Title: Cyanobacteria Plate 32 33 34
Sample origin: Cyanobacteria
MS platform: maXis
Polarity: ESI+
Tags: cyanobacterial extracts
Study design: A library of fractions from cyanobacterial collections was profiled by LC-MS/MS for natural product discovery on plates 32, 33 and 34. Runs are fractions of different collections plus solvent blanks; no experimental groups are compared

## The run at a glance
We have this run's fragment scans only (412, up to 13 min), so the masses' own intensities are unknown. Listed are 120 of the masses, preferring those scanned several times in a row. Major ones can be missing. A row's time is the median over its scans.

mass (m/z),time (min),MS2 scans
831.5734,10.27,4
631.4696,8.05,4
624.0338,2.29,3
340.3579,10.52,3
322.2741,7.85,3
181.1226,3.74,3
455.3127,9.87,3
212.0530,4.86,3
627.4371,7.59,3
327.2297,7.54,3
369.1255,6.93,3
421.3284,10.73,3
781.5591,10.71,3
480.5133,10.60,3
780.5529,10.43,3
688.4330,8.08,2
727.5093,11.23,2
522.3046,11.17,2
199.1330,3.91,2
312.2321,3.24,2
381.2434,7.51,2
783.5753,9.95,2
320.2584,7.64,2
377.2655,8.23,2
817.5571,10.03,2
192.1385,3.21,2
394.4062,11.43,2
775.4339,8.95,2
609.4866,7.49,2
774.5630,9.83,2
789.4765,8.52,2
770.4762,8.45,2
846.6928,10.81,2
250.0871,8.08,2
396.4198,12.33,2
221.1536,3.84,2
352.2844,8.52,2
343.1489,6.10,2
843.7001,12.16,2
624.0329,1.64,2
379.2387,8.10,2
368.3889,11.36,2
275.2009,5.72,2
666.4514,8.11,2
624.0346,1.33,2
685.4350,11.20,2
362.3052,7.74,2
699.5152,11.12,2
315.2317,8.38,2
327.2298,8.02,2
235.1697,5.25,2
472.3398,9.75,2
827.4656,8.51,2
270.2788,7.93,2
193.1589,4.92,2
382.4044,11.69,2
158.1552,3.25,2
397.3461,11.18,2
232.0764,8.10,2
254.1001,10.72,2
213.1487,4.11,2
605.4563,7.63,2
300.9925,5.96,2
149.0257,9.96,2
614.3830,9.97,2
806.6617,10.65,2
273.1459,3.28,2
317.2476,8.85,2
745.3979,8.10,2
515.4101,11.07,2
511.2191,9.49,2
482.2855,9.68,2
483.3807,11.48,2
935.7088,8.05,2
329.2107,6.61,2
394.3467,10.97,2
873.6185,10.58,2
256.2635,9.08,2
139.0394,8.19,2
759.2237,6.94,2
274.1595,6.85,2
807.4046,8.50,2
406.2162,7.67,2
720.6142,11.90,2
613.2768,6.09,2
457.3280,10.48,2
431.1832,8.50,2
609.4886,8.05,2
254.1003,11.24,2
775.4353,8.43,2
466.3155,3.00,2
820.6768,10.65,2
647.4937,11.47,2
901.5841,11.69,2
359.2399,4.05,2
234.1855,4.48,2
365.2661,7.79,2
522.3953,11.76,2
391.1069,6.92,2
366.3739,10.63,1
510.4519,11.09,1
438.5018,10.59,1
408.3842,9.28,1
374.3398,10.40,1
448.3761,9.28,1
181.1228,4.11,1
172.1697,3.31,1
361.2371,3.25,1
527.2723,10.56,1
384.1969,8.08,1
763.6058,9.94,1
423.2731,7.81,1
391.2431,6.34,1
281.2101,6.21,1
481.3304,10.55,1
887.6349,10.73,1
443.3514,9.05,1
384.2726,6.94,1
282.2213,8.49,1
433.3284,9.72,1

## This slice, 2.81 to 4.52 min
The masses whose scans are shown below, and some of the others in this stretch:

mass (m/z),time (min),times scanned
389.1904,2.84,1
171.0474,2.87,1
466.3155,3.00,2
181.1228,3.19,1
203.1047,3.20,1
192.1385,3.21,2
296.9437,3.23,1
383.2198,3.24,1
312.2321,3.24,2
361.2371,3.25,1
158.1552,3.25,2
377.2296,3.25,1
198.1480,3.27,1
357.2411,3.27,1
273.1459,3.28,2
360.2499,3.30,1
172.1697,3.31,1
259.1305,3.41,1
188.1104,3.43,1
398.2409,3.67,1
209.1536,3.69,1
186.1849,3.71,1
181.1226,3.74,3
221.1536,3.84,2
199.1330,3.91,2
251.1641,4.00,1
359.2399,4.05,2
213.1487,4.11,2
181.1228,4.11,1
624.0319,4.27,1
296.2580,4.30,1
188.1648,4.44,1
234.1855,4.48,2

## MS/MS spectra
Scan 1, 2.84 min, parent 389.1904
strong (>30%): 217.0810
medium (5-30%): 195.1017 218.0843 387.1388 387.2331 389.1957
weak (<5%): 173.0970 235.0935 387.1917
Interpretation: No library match. Tentative formulas, best first: C21H29N2O3S+ 0.16.

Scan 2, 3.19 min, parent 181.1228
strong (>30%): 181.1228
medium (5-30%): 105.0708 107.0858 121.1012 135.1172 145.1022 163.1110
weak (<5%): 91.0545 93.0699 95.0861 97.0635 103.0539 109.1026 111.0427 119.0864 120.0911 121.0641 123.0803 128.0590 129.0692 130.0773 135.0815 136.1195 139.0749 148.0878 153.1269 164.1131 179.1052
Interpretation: Formula C11H16O2, ion [M+H]+. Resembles Dihydroactinidiolide (CC1(C)CCCC2(C)OC(=O)C=C12) but not peak for peak; possibly an isomer.
Annotated peaks: 91.0545 C7H7+; 93.0699 C7H9+; 95.0861 C7H11+; 105.0708 C8H9+; 107.0858 C8H11+; 119.0864 C9H11+; 121.0641 C8H9O+; 121.1012 C9H13+; 123.0803 C8H11O+; 135.1172 C10H15+; 139.0749 C8H11O2+; 145.1022 C11H13+; 153.1269 C10H17O+; 163.1110 C11H15O+; 181.1228 C11H17O2+ precursor

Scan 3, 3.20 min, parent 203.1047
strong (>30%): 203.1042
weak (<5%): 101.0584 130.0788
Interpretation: Elutes with scan 2, and the two masses fit one molecule, C11H16O2, as [M+H]+ there and [M+Na]+ here. So this ion is probably C11H16NaO2+.

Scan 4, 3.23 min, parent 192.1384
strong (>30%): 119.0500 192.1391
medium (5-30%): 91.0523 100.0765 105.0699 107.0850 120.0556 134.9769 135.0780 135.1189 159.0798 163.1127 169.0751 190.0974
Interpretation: Ion formula C12H18NO+; adduct and structure open. (p = 1.00).
Annotated peaks: 100.0765 C5H10NO+; 105.0699 C8H9+; 107.0850 C8H11+; 119.0500 C8H7O+; 163.1127 C11H15O+; 192.1391 C12H18NO+ precursor

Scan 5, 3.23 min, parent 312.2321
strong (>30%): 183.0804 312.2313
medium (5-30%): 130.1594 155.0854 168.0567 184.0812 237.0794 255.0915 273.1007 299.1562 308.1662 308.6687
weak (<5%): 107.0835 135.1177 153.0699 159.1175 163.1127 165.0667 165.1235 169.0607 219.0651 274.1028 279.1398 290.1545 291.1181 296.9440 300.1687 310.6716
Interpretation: Best ion formula, uncertain: C21H30NO+. A better scan would help confirm this. (p = 0.74).
Annotated peaks: 130.1594 C8H20N+; 135.1177 C10H15+; 155.0854 C12H11+; 159.1175 C12H15+; 168.0567 C12H8O+•; 183.0804 C13H11O+; 312.2313 C21H30NO+ precursor

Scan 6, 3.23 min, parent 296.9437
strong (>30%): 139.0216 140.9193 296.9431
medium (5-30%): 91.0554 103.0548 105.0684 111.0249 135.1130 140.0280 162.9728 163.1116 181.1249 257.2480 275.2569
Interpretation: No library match. No formula scored well. Fragments with one fitting formula: 91.0554 C7H7+.

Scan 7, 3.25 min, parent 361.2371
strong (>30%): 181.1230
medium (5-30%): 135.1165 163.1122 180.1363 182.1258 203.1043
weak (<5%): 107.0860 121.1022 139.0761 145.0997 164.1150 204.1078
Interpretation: Comes out with scan 2, and together they fit one molecule, C11H16O2, as [M+H]+ there and [2M+H]+ here. The ion is then C22H33O4+.
Annotated peaks: 135.1165 C10H15+; 163.1122 C11H15O+; 181.1230 C11H17O2+

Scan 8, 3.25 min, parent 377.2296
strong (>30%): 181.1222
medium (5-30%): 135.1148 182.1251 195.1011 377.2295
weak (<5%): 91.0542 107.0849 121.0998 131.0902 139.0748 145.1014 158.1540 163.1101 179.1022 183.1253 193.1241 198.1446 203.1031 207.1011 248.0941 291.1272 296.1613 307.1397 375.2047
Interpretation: Best ion formula, uncertain: C20H34NaO5+. A better scan would help confirm this. (p = 0.61).
Structure candidates for C20H34O5 [M+Na]+, most likely first: dinoprost, CCCCCC(O)C=CC1C(O)CC(O)C1CC=CCCCC(=O)O: 0.07; PGD1, CCCCCC(O)C=CC1C(=O)CC(O)C1CCCCCCC(=O)O: 0.03; none of these: 0.90
Annotated peaks: 181.1222 C11H17O2+; 195.1011 C11H15O3+; 377.2295 C20H34NaO5+ precursor

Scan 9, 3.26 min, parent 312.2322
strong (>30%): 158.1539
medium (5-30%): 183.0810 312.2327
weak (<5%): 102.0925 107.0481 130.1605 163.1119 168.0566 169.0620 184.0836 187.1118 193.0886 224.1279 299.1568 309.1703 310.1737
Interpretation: Best ion formula, uncertain: C21H30NO+. (p = 0.76).
Annotated peaks: 102.0925 C5H12NO+; 158.1539 C9H20NO+; 183.0810 C13H11O+; 312.2327 C21H30NO+ precursor

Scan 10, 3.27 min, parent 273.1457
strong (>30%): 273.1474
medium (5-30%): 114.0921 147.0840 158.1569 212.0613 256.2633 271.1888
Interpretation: Best ion formula, uncertain: C15H22NaO3+. A better scan would help confirm this.

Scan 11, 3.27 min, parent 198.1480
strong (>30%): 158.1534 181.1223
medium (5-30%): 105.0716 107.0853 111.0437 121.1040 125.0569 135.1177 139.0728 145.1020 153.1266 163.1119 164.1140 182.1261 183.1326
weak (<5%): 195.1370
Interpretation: Comes out with scan 2, and together they fit one molecule, C11H16O2, as [M+H]+ there and [M+NH4]+ here. So this ion is probably C11H20NO2+.
Annotated peaks: 107.0853 C8H11+; 111.0437 C6H7O2+; 135.1177 C10H15+; 145.1020 C11H13+; 153.1266 C10H17O+; 163.1119 C11H15O+; 181.1223 C11H17O2+

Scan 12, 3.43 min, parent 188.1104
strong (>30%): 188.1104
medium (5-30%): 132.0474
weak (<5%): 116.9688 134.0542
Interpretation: Likely formula C9H17NOS ([M+H]+, ion C9H18NOS+). (p = 0.89).
Annotated peaks: 132.0474 C5H10NOS+; 188.1104 C9H18NOS+ precursor

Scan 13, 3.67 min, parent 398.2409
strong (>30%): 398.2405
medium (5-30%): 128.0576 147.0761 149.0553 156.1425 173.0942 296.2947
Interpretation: Best ion formula, uncertain: C21H33N3NaO3+. This ion alone may not settle the call. (p = 0.78).
Annotated peaks: 147.0761 C5H11N2O3+; 173.0942 C10H14NaO+; 398.2405 C21H33N3NaO3+ precursor

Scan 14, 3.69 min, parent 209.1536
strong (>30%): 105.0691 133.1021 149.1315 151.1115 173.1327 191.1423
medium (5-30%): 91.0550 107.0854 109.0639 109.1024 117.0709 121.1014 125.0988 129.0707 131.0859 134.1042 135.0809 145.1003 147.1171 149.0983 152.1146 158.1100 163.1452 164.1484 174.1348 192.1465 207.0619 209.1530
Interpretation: Ion formula C13H21O2+; adduct and structure open. (p = 1.00).
Annotated peaks: 91.0550 C7H7+; 105.0691 C8H9+; 107.0854 C8H11+; 109.0639 C7H9O+; 121.1014 C9H13+; 129.0707 C10H9+; 131.0859 C10H11+; 133.1021 C10H13+; 135.0809 C9H11O+; 145.1003 C11H13+; 147.1171 C11H15+; 149.1315 C11H17+; 151.1115 C10H15O+; 173.1327 C13H17+; 191.1423 C13H19O+; 209.1530 C13H21O2+ precursor

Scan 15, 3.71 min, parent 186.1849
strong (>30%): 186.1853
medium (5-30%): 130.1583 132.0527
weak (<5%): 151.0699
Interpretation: Likely formula C11H23NO ([M+H]+, ion C11H24NO+). (p = 0.89).
Annotated peaks: 130.1583 C8H20N+; 186.1853 C11H24NO+ precursor

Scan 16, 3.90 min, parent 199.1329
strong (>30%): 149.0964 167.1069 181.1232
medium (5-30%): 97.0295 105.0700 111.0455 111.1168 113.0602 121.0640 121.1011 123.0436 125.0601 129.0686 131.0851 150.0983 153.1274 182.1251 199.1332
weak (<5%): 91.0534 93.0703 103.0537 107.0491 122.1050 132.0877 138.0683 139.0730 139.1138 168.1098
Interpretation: Ion formula C11H19O3+; adduct and structure open. (p = 1.00).
Annotated peaks: 91.0534 C7H7+; 93.0703 C7H9+; 97.0295 C5H5O2+; 105.0700 C8H9+; 111.1168 C8H15+; 113.0602 C6H9O2+; 121.0640 C8H9O+; 121.1011 C9H13+; 125.0601 C7H9O2+; 131.0851 C10H11+; 149.0964 C10H13O+; 153.1274 C10H17O+; 167.1069 C10H15O2+; 181.1232 C11H17O2+; 199.1332 C11H19O3+ precursor

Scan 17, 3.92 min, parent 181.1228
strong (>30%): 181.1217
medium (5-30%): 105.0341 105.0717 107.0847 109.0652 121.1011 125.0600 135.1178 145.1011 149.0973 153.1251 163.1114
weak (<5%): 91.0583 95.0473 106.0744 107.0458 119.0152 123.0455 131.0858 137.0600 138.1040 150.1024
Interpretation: Likely formula C11H16O2 ([M+H]+, ion C11H17O2+). (p = 0.87).
Structure candidates for C11H16O2 [M+H]+, most likely first: Dihydroactinidiolide, CC1(C)CCCC2(C)OC(=O)C=C12: 0.18; 1-methoxy-3,3-dimethylbicyclo[2.2.2]oct-5-en-2-one, COC12C=CC(CC1)C(C)(C)C2=O: 0.08; none of these: 0.74
Annotated peaks: 107.0847 C8H11+; 109.0652 C7H9O+; 121.1011 C9H13+; 125.0600 C7H9O2+; 131.0858 C10H11+; 135.1178 C10H15+; 137.0600 C8H9O2+; 145.1011 C11H13+; 149.0973 C10H13O+; 163.1114 C11H15O+; 181.1217 C11H17O2+ precursor

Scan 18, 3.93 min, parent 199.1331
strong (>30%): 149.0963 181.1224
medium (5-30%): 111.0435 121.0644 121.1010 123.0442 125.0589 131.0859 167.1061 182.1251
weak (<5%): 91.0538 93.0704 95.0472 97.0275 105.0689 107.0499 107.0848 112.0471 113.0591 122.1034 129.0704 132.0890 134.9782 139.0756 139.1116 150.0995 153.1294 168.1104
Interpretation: Ion formula C11H19O3+; adduct and structure open. (p = 1.00).
Annotated peaks: 97.0275 C5H5O2+; 111.0435 C6H7O2+; 113.0591 C6H9O2+; 121.0644 C8H9O+; 121.1010 C9H13+; 125.0589 C7H9O2+; 131.0859 C10H11+; 149.0963 C10H13O+; 167.1061 C10H15O2+; 181.1224 C11H17O2+

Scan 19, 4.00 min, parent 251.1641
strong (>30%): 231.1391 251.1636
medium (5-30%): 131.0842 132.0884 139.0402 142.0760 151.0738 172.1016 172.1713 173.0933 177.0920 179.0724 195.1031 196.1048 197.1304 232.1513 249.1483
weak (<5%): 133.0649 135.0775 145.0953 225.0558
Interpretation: Ion formula C15H23O3+; adduct and structure open.

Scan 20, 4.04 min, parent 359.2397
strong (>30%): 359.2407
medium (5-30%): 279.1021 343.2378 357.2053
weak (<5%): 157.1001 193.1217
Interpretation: Best ion formula, uncertain: C17H36NaO6+. This ion alone may not settle the call.

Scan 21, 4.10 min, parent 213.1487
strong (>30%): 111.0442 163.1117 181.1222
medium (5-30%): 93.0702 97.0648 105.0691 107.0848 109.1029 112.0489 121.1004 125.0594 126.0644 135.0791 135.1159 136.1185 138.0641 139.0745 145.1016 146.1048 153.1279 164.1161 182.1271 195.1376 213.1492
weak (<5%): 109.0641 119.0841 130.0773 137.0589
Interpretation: Likely formula C12H20O3 ([M+H]+, ion C12H21O3+). (p = 0.93).
Structure candidates for C12H20O3 [M+H]+, most likely first: 3-hexylidene-4-methoxy-5-methyloxolan-2-one, CCCCCC=C1C(=O)OC(C)C1OC: 0.06; 3-hexan-2-yl-4-(methoxymethyl)-2H-furan-5-one, CCCCC(C)C1=C(COC)C(=O)OC1: 0.04; 5-methoxy-3,4-dimethyl-5-pentylfuran-2-one, CCCCCC1(OC)OC(=O)C(C)=C1C: 0.04; none of these: 0.86
Annotated peaks: 93.0702 C7H9+; 97.0648 C6H9O+; 105.0691 C8H9+; 107.0848 C8H11+; 109.0641 C7H9O+; 111.0442 C6H7O2+; 121.1004 C9H13+; 125.0594 C7H9O2+; 135.1159 C10H15+; 139.0745 C8H11O2+; 145.1016 C11H13+; 153.1279 C10H17O+; 163.1117 C11H15O+; 181.1222 C11H17O2+; 195.1376 C12H19O2+; 213.1492 C12H21O3+ precursor

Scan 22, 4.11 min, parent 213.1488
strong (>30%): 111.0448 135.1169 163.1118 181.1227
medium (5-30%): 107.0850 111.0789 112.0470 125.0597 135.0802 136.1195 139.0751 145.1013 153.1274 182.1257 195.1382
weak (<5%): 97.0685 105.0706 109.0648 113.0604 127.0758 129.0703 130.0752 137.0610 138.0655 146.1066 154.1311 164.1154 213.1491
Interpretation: Ion formula C12H21O3+; adduct and structure open. (p = 1.00).
Annotated peaks: 105.0706 C8H9+; 107.0850 C8H11+; 111.0448 C6H7O2+; 125.0597 C7H9O2+; 135.0802 C9H11O+; 135.1169 C10H15+; 139.0751 C8H11O2+; 145.1013 C11H13+; 153.1274 C10H17O+; 163.1118 C11H15O+; 181.1227 C11H17O2+; 195.1382 C12H19O2+; 213.1491 C12H21O3+ precursor

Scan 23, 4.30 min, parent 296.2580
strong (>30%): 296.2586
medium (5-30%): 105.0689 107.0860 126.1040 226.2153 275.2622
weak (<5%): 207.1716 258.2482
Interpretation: Likely formula C18H33NO2 ([M+H]+, ion C18H34NO2+). (p = 0.74).
Annotated peaks: 105.0689 C8H9+; 107.0860 C8H11+; 226.2153 C14H28NO+; 296.2586 C18H34NO2+ precursor

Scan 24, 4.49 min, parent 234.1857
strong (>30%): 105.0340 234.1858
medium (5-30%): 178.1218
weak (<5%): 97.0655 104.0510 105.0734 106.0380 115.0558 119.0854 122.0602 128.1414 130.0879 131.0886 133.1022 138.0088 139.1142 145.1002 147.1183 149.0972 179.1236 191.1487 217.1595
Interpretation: Tentatively N,N-dibutylbenzamide, CCCCN(CCCC)C(=O)c1ccccc1 (C15H23NO, [M+H]+). (p = 0.50). Likely class: Benzene and substituted derivatives.
Structure candidates for C15H23NO [M+H]+, most likely first: N,N-dibutylbenzamide, CCCCN(CCCC)C(=O)c1ccccc1: 0.50; none of these: 0.50
Annotated peaks: 105.0340 C7H5O+; 122.0602 C7H8NO+; 149.0972 C10H13O+; 178.1218 C11H16NO+; 234.1858 C15H24NO+ precursor

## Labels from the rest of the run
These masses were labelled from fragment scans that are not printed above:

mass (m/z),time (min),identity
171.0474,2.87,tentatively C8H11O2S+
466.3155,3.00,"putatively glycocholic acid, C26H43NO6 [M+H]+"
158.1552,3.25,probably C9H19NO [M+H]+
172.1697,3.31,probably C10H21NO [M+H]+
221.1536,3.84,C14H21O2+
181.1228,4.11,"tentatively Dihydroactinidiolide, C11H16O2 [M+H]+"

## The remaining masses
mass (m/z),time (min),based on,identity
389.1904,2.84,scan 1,unassigned
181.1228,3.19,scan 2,"tentatively Dihydroactinidiolide or an isomer, C11H16O2 [M+H]+"
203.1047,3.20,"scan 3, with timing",probably [M+Na]+ of the molecule that gives 181.1228 (tentatively Dihydroactinidiolide or an isomer)
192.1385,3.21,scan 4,C12H18NO+
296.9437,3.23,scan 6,unassigned
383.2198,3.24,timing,probably [2M+Na]+ of the molecule that gives 181.1228 (tentatively Dihydroactinidiolide or an isomer)
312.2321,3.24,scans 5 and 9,tentatively C21H30NO+
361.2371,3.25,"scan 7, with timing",probably [2M+H]+ of the molecule that gives 181.1228 (tentatively Dihydroactinidiolide or an isomer)
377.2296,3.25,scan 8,tentatively C20H34NaO5+
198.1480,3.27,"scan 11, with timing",probably [M+NH4]+ of the molecule that gives 181.1228 (tentatively Dihydroactinidiolide or an isomer)
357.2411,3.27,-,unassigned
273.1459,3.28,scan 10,tentatively C15H22NaO3+
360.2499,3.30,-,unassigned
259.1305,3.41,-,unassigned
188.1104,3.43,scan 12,probably C9H17NOS [M+H]+
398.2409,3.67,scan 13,tentatively C21H33N3NaO3+
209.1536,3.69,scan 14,C13H21O2+
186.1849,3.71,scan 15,probably C11H23NO [M+H]+
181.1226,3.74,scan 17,probably C11H16O2 [M+H]+
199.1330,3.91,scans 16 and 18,C11H19O3+
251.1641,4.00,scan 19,probably C15H23O3+
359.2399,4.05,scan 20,tentatively C17H36NaO6+
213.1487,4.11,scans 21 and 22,probably C12H20O3 [M+H]+
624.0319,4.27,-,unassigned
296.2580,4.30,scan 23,probably C18H33NO2 [M+H]+
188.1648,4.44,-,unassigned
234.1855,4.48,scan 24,"tentatively N,N-dibutylbenzamide, C15H23NO [M+H]+, usually a lab contaminant"

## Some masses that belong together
- At 3.19 min, 5 masses probably come from one molecule, tentatively Dihydroactinidiolide or an isomer (C11H16O2): 181.1228 [M+H]+, 203.1047 [M+Na]+, 198.1480 [M+NH4]+, 361.2371 [2M+H]+ and 383.2198 [2M+Na]+.